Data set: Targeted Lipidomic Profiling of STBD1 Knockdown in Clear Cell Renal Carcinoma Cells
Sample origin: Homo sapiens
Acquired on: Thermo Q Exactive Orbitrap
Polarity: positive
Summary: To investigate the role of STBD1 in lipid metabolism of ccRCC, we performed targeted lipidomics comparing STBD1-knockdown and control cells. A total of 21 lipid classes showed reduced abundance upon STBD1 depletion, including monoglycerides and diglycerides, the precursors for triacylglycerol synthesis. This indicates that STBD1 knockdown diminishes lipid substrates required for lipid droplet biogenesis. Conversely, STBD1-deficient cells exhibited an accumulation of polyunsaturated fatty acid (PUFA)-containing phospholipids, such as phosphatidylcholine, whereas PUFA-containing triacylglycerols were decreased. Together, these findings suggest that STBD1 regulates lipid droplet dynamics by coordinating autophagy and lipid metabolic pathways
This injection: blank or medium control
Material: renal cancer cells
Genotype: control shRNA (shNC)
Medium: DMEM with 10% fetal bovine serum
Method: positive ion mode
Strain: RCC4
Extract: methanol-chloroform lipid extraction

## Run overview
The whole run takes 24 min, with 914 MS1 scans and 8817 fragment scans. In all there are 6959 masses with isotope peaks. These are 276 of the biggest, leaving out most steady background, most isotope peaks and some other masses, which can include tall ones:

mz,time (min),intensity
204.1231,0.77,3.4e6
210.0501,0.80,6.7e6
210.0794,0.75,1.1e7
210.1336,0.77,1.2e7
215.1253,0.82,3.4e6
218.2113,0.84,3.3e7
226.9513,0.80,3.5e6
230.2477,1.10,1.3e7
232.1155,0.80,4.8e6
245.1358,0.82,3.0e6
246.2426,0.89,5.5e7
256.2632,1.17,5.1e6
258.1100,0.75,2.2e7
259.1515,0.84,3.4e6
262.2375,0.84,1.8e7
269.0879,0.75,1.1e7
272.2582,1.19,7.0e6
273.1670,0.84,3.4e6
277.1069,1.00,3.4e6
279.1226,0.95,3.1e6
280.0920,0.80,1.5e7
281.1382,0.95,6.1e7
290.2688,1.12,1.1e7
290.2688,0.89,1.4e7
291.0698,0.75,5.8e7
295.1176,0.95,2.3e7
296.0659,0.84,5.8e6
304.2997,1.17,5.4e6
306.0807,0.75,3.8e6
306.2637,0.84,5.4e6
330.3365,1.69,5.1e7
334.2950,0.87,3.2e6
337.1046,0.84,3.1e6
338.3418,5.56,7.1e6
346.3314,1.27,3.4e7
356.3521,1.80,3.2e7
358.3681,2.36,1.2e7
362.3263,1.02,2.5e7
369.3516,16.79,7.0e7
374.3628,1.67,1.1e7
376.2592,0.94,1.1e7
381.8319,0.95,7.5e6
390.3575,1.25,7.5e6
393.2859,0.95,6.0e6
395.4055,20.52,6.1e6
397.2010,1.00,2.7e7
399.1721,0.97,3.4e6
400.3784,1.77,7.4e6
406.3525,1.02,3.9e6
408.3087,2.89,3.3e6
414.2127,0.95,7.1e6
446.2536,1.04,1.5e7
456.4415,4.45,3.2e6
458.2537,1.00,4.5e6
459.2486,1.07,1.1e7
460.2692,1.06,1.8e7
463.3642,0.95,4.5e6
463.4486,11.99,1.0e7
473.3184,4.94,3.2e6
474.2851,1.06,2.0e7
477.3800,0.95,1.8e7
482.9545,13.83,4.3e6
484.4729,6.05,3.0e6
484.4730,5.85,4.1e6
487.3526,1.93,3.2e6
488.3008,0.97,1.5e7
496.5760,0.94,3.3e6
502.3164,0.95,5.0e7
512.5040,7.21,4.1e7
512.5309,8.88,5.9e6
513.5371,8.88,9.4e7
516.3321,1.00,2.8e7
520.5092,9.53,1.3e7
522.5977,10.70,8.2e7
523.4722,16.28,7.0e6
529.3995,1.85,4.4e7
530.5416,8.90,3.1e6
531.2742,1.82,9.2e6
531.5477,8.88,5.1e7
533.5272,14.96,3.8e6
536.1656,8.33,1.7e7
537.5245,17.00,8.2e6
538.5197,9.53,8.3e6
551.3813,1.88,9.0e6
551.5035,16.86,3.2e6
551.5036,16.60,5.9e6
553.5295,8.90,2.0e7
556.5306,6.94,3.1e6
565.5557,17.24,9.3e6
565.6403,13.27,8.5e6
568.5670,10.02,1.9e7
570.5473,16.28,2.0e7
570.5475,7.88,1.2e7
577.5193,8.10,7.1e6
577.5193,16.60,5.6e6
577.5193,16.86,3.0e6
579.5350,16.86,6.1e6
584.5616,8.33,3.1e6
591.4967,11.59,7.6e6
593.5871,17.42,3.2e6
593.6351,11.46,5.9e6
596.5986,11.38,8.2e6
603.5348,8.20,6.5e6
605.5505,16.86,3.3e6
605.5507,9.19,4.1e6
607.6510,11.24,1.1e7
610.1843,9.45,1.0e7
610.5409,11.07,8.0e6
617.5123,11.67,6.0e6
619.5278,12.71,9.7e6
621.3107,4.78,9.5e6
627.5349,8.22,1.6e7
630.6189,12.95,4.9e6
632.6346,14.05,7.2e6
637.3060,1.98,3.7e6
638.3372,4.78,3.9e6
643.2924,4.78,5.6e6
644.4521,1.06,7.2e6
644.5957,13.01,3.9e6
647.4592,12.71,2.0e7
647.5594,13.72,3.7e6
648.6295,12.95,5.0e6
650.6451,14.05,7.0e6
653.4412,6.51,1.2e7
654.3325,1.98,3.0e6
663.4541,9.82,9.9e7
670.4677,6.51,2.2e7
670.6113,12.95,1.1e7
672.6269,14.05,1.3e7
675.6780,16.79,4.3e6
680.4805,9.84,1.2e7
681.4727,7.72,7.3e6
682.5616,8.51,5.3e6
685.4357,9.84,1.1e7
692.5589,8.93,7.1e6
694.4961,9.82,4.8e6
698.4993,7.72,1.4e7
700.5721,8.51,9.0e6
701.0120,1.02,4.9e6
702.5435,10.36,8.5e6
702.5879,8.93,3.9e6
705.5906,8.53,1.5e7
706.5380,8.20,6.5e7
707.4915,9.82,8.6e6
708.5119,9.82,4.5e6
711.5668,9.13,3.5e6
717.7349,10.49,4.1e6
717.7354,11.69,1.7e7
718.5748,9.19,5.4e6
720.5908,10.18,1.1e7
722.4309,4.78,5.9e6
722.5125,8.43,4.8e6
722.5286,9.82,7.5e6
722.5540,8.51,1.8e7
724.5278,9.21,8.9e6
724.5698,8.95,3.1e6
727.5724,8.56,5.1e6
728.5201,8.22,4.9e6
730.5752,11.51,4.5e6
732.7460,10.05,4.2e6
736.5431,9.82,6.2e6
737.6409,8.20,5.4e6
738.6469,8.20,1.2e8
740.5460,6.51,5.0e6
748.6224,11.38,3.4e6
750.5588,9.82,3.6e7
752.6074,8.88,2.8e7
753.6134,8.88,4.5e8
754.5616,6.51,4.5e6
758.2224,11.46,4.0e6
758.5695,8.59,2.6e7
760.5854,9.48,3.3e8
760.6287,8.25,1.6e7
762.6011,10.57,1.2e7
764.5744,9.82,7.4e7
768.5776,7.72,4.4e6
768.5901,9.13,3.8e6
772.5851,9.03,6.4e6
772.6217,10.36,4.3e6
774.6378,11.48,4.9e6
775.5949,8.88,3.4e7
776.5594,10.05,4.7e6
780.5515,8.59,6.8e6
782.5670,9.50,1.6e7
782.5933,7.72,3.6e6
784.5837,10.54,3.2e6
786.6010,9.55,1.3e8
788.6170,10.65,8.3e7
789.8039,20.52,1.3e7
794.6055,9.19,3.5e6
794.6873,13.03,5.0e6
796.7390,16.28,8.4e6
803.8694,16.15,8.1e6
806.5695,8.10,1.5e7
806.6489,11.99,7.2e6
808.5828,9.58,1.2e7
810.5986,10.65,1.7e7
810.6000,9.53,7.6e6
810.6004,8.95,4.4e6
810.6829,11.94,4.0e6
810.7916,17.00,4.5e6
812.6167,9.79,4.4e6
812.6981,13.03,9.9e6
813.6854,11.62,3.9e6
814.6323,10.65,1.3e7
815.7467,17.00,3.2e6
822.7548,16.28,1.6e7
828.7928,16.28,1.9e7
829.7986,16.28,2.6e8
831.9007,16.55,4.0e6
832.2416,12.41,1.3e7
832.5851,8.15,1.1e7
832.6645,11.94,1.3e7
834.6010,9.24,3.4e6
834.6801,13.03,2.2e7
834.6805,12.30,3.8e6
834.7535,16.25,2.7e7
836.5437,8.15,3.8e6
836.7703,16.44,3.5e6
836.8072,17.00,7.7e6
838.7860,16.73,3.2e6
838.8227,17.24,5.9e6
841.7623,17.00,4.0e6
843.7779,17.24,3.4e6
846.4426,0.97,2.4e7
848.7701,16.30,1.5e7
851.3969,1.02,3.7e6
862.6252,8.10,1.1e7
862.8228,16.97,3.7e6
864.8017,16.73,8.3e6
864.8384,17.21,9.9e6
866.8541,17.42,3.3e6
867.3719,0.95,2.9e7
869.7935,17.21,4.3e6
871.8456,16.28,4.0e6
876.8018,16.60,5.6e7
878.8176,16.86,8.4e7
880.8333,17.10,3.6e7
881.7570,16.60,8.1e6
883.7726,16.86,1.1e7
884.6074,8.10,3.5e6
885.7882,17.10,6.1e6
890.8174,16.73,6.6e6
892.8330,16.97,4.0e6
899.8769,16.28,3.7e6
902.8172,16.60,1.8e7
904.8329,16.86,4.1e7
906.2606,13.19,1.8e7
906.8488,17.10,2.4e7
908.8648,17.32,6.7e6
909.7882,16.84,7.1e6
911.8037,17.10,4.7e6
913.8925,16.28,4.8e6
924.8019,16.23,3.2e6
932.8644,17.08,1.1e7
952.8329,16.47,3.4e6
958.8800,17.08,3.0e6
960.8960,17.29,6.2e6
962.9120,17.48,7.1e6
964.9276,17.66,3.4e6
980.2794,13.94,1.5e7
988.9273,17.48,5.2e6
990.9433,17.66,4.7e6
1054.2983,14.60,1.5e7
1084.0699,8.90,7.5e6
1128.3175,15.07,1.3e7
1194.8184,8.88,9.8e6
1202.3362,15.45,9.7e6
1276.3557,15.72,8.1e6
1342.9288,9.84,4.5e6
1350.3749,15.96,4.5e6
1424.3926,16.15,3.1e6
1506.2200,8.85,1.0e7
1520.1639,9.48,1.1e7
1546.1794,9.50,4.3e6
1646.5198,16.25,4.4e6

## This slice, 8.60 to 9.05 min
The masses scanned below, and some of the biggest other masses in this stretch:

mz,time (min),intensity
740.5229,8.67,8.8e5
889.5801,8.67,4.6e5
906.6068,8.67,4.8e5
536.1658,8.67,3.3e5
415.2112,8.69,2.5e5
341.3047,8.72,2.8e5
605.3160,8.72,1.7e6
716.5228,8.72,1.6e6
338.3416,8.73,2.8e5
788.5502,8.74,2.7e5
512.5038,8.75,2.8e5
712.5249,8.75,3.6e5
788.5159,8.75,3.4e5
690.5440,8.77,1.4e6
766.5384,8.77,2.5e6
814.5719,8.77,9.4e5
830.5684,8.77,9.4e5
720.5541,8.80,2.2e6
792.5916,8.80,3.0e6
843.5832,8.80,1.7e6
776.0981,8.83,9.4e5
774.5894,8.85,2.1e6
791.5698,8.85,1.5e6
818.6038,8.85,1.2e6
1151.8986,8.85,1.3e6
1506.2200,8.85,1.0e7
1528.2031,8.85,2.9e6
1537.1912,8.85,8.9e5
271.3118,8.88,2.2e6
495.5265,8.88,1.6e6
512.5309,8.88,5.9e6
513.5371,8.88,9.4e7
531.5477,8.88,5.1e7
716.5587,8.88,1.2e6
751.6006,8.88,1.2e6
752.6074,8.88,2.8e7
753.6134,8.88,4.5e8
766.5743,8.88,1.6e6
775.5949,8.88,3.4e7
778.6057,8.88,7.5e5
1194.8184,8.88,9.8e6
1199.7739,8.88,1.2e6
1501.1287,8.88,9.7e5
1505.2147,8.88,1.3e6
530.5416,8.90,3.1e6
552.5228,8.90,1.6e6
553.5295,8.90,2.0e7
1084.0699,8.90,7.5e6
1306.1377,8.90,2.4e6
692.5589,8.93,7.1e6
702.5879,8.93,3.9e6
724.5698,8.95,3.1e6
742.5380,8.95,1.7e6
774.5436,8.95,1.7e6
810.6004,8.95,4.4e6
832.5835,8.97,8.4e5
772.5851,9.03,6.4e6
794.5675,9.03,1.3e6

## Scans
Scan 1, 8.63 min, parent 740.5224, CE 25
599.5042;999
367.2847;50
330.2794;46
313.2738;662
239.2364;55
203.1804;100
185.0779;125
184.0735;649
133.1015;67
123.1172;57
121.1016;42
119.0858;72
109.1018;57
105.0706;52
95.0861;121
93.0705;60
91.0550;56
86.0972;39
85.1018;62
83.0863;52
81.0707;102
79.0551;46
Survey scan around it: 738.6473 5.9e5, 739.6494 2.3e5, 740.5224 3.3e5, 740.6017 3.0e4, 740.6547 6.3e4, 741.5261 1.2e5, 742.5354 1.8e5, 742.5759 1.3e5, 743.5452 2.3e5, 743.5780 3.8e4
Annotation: Ion formula C41H75NO8P+; adduct and structure open.

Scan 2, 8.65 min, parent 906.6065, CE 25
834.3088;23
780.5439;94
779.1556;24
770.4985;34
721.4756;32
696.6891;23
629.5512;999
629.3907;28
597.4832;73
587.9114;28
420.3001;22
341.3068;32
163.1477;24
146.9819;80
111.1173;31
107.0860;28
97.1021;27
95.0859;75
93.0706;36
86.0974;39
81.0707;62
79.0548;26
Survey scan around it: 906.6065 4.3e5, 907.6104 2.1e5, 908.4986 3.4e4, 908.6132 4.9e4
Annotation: Ion formula C47H89NO13P+; adduct and structure open.

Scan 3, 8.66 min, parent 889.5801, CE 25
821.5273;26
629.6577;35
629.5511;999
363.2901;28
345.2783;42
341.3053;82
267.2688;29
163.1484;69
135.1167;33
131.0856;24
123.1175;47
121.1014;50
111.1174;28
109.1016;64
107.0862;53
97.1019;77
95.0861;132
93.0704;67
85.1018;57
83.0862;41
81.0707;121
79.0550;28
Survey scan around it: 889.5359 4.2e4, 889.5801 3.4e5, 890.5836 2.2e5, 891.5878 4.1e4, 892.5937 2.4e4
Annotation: Ion formula C47H86O13P+; adduct and structure open.

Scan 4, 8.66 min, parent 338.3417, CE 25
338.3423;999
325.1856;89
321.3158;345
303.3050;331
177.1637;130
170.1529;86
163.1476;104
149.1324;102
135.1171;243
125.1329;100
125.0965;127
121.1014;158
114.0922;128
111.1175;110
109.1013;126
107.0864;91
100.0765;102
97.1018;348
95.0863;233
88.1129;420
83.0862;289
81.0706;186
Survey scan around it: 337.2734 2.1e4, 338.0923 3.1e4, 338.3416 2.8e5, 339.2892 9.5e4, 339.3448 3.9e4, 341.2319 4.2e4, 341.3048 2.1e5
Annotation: Ion C22H44NO+, likely [M+H]+ of C22H43NO; structure open. Likely class: Fatty Acyls.
Assigned peaks:
  338.3423: precursor
  321.3158: C22H41O+ (loss of NH3)
  149.1324: C11H17+
  135.1171: C10H15+
  125.1329: C9H17+
  125.0965: C8H13O+
  121.1014: C9H13+
  114.0922: C6H12NO+
  111.1175: C8H15+
  109.1013: C8H13+
  107.0864: C8H11+
  100.0765: C5H10NO+
  97.1018: C7H13+
  95.0863: C7H11+
  88.1129: C5H14N+
  83.0862: C6H11+
  81.0706: C6H9+

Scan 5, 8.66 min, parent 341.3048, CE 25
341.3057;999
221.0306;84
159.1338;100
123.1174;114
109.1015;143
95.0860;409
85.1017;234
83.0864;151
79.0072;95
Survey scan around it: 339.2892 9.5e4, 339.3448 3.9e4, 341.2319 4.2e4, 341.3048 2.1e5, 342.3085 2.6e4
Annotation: Best ion formula, uncertain: C21H41O3+.
Assigned peaks:
  341.3057: precursor
  123.1174: C9H15+
  109.1015: C8H13+
  95.0860: C7H11+
  85.1017: C6H13+
  83.0864: C6H11+
Chance of each structure for C21H40O3 [M+H]+:
  17% Glycidyl stearate, CCCCCCCCCCCCCCCCCC(=O)OCC1CO1
  83% none of these

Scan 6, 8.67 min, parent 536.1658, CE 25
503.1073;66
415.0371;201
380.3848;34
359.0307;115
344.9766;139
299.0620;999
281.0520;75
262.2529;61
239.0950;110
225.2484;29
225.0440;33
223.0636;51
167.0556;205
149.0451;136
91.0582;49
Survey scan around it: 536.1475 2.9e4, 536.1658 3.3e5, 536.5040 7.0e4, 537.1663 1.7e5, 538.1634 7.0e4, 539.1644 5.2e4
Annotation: Likely siloxane background ion.

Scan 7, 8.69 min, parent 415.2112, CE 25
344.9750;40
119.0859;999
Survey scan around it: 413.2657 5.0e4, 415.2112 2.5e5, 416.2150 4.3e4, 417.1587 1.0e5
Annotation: Best ion formula, uncertain: C24H31O6+.
Assigned peaks:
  119.0859: C9H11+

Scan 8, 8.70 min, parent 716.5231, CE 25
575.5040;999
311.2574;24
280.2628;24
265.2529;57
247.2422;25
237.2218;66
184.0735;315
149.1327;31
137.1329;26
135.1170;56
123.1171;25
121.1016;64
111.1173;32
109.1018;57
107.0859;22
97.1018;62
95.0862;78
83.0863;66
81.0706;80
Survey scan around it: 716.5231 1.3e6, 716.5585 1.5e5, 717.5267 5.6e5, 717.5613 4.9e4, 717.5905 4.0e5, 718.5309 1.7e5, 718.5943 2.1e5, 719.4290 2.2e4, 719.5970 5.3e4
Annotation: Ion formula C39H75NO8P+; adduct and structure open.

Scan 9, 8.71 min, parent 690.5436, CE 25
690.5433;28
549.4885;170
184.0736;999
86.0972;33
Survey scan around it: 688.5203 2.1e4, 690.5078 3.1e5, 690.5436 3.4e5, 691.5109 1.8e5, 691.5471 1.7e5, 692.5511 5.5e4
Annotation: Level 3: PC O-30:1 | C38H76NO7P | [M+H]+.
Assigned peaks:
  690.5433: precursor
  184.0736: C5H15NO4P+

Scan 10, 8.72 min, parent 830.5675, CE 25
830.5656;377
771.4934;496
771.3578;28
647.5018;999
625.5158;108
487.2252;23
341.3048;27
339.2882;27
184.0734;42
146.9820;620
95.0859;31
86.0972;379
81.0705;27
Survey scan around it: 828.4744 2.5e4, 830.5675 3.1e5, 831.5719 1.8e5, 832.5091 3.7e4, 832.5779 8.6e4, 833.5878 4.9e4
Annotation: Ion C46H82NNaO8P+, likely [M+Na]+ of C46H82NO8P; structure open. Likely class: Glycerophospholipids.
Assigned peaks:
  830.5656: precursor
  647.5018: C34H73NaO7P+
  146.9820: C2H5NaO4P+
  86.0972: C5H12N+

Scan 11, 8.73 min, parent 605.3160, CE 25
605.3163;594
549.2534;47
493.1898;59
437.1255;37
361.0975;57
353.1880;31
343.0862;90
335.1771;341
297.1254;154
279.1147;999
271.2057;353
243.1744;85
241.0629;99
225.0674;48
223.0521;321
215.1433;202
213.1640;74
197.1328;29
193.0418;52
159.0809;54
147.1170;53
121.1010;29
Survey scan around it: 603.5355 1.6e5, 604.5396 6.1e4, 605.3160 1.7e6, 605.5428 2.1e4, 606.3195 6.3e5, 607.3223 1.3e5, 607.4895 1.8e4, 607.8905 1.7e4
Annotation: [M+H]+ of C33H50O6P2, probably Bis (2,4-di-tert-butylphenyl) pentaerythritol diphosphite, CC(C)(C)c1ccc(OP2OCC3(CO2)COP(Oc2ccc(C(C)(C)C)cc2C(C)(C)C)OC3)c(C(C)(C)C)c1.

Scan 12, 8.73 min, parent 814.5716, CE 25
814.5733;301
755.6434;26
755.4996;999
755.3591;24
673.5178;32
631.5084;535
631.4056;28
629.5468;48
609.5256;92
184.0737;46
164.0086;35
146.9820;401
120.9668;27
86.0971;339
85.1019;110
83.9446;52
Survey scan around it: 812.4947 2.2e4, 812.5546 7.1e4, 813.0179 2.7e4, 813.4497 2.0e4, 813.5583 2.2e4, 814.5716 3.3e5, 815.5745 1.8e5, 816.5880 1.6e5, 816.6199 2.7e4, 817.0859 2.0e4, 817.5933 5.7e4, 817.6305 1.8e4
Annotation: Ion formula C46H82NNaO7P+; adduct and structure open. Likely class: Glycerophospholipids.
Assigned peaks:
  814.5733: precursor
  146.9820: C2H5NaO4P+
  86.0971: C5H12N+
  85.1019: C6H13+

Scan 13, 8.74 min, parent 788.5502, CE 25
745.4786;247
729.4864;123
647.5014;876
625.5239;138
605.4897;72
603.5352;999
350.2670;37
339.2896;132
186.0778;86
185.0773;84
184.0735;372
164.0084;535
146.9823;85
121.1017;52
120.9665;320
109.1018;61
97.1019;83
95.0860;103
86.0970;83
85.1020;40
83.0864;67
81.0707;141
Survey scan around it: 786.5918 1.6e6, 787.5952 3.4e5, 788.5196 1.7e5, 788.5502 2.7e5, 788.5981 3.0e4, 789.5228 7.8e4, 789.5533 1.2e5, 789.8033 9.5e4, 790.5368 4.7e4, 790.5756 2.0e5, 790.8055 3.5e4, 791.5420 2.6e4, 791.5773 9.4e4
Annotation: Fragments with one fitting formula: 121.1017 C9H13+, 109.1018 C8H13+, 97.1019 C7H13+, 95.0860 C7H11+, 86.0970 C5H12N+, 83.0864 C6H11+, 81.0707 C6H9+. Formula: undetermined. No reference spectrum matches.

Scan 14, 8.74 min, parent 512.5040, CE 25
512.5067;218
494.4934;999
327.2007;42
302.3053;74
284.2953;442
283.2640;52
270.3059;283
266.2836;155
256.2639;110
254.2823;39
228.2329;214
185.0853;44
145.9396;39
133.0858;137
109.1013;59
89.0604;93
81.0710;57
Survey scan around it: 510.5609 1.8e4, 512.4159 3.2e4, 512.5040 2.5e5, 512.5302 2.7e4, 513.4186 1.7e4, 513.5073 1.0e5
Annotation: A weak lead: Cer 32:0;O2, C32H65NO3, [M+H]+.

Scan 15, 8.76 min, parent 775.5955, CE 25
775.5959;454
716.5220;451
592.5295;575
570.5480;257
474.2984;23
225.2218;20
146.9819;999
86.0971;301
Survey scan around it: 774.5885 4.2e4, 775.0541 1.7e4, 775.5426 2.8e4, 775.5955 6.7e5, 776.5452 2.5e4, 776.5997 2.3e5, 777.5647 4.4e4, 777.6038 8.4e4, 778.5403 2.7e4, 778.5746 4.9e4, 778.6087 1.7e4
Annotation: Ion formula C42H84N2O8P+; adduct and structure open. This ion alone may not settle the call.

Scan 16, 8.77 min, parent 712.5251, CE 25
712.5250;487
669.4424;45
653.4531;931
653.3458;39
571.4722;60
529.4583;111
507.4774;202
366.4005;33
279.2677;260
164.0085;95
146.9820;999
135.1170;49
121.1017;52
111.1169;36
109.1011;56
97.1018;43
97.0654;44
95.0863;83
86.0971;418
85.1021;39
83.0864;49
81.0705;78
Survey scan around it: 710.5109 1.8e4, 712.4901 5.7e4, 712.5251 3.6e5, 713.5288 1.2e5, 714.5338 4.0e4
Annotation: Elutes with scan 9, and together they fit one molecule, C38H76NO7P, as [M+H]+ there and [M+Na]+ here. Probably PC O-30:1, C38H76NO7P, as [M+Na]+.
Assigned peaks:
  712.5250: precursor
  653.4531: C35H67NaO7P+ (loss of C3H9N)
  507.4774: C31H64NaO3+
  279.2677: C17H36NaO+
  164.0085: C2H8NNaO4P+
  146.9820: C2H5NaO4P+
  135.1170: C10H15+
  121.1017: C9H13+
  109.1011: C8H13+
  97.1018: C7H13+
  97.0654: C6H9O+
  95.0863: C7H11+
  86.0971: C5H12N+
  83.0864: C6H11+
  81.0705: C6H9+

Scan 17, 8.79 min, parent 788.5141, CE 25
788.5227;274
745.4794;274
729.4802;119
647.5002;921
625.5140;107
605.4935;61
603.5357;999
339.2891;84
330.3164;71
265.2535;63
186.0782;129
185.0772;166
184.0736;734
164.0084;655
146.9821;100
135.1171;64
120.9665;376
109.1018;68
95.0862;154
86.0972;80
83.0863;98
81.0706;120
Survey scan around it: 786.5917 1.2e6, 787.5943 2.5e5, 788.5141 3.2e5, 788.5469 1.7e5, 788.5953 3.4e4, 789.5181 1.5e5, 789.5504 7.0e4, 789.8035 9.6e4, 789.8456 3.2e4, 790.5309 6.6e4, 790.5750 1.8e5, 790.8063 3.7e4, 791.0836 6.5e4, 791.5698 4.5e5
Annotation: Fragments with one fitting formula: 135.1171 C10H15+, 109.1018 C8H13+, 95.0862 C7H11+, 86.0972 C5H12N+, 83.0863 C6H11+, 81.0706 C6H9+. Formula: undetermined. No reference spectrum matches.

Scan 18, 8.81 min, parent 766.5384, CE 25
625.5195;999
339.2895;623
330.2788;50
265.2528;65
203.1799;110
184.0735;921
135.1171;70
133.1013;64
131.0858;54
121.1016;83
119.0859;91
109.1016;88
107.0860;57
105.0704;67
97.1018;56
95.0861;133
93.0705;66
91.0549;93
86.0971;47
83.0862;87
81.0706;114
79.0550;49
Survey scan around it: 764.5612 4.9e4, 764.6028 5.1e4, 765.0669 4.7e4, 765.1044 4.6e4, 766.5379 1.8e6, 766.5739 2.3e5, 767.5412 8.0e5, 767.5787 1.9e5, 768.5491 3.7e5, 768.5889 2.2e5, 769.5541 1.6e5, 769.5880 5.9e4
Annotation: Ion formula C43H77NO8P+; adduct and structure open.

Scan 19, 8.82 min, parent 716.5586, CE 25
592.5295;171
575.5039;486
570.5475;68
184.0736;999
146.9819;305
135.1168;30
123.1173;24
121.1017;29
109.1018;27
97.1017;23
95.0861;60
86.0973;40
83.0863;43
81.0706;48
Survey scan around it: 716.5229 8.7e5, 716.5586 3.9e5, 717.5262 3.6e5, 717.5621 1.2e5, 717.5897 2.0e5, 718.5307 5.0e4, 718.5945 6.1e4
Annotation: Ion C40H79NO7P+, likely [M+H]+ of C40H78NO7P; structure open. Likely class: Glycerophospholipids. The spectrum may be mixed.
Assigned peaks:
  570.5475: C35H72NO4+
  184.0736: C5H15NO4P+
  95.0861: C7H11+
  83.0863: C6H11+
  81.0706: C6H9+

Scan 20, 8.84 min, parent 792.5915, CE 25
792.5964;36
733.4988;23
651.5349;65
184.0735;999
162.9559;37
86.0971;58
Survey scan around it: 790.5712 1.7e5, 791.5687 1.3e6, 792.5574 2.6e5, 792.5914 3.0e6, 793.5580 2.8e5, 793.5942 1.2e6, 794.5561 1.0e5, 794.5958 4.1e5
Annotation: Lipid: PC O-38:6 (C46H82NO7P, [M+H]+).
Assigned peaks:
  792.5964: precursor
  651.5349: C36H76O7P+
  184.0735: C5H15NO4P+
  86.0971: C5H12N+

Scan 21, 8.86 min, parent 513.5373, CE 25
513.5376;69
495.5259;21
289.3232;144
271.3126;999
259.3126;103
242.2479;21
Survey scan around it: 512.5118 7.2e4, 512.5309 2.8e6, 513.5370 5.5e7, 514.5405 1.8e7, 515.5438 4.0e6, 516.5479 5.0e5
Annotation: Formula candidates: C32H69N2O2+, score 0.19. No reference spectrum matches.

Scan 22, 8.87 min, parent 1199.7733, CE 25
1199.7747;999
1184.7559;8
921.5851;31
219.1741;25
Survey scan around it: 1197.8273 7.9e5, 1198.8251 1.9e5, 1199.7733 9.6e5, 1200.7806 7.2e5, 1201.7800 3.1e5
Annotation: Best ion formula, uncertain: C73H108NaO12+.

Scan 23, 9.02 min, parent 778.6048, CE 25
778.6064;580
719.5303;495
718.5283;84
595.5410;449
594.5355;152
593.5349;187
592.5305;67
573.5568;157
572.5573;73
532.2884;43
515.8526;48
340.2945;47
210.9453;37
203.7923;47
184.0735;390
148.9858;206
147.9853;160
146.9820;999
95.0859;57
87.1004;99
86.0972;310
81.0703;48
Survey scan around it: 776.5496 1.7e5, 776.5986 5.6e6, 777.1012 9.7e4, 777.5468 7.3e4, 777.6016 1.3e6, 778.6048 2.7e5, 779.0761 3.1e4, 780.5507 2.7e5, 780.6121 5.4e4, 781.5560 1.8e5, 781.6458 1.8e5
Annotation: Fragments with one fitting formula: 95.0859 C7H11+, 86.0972 C5H12N+. Formula: undetermined. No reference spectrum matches.

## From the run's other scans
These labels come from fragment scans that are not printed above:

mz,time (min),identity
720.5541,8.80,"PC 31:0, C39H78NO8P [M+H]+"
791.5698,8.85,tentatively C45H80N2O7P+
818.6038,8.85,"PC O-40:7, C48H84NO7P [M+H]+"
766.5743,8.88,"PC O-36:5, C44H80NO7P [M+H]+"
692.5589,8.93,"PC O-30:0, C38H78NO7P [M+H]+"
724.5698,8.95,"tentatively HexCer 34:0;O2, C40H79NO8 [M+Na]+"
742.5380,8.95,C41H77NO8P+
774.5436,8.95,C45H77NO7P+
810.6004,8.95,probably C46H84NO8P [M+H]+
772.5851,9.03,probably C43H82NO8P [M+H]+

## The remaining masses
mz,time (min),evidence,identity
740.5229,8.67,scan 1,probably C41H75NO8P+
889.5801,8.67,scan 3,probably C47H86O13P+
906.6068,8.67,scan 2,probably C47H89NO13P+
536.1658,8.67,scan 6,probably a siloxane background ion
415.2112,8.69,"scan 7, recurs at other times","tentatively C24H31O6+ (perhaps background, or a peak's tail)"
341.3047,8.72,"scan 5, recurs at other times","tentatively C21H41O3+ (perhaps background, or a peak's tail)"
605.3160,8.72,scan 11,"likely Bis (2,4-di-tert-butylphenyl) pentaerythritol diphosphite, C33H50O6P2 [M+H]+, usually a lab contaminant"
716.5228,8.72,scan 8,probably C39H75NO8P+
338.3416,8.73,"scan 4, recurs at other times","probably C22H43NO [M+H]+ (perhaps background, or a peak's tail)"
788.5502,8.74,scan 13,unknown
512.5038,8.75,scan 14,"tentatively Cer 32:0;O2, C32H65NO3 [M+H]+"
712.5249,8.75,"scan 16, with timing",probably [M+Na]+ of the molecule that gives 690.5440 (PC O-30:1)
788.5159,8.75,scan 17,unknown
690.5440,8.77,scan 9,"PC O-30:1, C38H76NO7P [M+H]+"
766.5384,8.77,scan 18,probably C43H77NO8P+
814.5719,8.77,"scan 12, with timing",probably [M+Na]+ of the molecule that gives 792.5916 (PC O-38:6)
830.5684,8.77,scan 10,probably C46H82NO8P [M+Na]+
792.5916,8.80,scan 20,"PC O-38:6, C46H82NO7P [M+H]+"
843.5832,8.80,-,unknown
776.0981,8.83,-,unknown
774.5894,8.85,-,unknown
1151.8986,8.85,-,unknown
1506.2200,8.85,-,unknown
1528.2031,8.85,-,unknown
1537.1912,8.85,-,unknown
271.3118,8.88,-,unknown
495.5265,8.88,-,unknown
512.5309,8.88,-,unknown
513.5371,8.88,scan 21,unknown
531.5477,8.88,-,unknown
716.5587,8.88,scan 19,probably C40H78NO7P [M+H]+ (the spectrum may be mixed)
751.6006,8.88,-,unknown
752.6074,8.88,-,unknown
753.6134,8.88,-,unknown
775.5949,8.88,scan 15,probably C42H84N2O8P+
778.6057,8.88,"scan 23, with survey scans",probably an isotope peak of 775.5949
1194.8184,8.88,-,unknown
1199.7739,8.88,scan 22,tentatively C73H108NaO12+
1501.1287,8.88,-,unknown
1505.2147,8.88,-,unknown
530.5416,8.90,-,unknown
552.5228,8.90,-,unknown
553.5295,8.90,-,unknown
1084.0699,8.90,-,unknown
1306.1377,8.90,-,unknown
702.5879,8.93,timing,probably [M+H]+ of the molecule that gives 724.5698 (tentatively HexCer 34:0;O2)
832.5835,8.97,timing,probably [M+Na]+ of the molecule that gives 810.6004 (C46H84NO8P)
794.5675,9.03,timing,probably [M+Na]+ of the molecule that gives 772.5851 (C43H82NO8P)

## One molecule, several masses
- At 8.77 min, 2 masses probably come from one molecule, PC O-30:1 (C38H76NO7P): 690.5440 [M+H]+ and 712.5249 [M+Na]+.
- At 8.80 min, 2 masses probably come from one molecule, PC O-38:6 (C46H82NO7P): 792.5916 [M+H]+ and 814.5719 [M+Na]+.
- At 8.95 min, 2 masses probably come from one molecule, tentatively HexCer 34:0;O2 (C40H79NO8): 724.5698 [M+Na]+ and 702.5879 [M+H]+.
- At 8.95 min, 2 masses probably come from one molecule, C46H84NO8P: 810.6004 [M+H]+ and 832.5835 [M+Na]+.
- At 9.03 min, 2 masses probably come from one molecule, C43H82NO8P: 772.5851 [M+H]+ and 794.5675 [M+Na]+.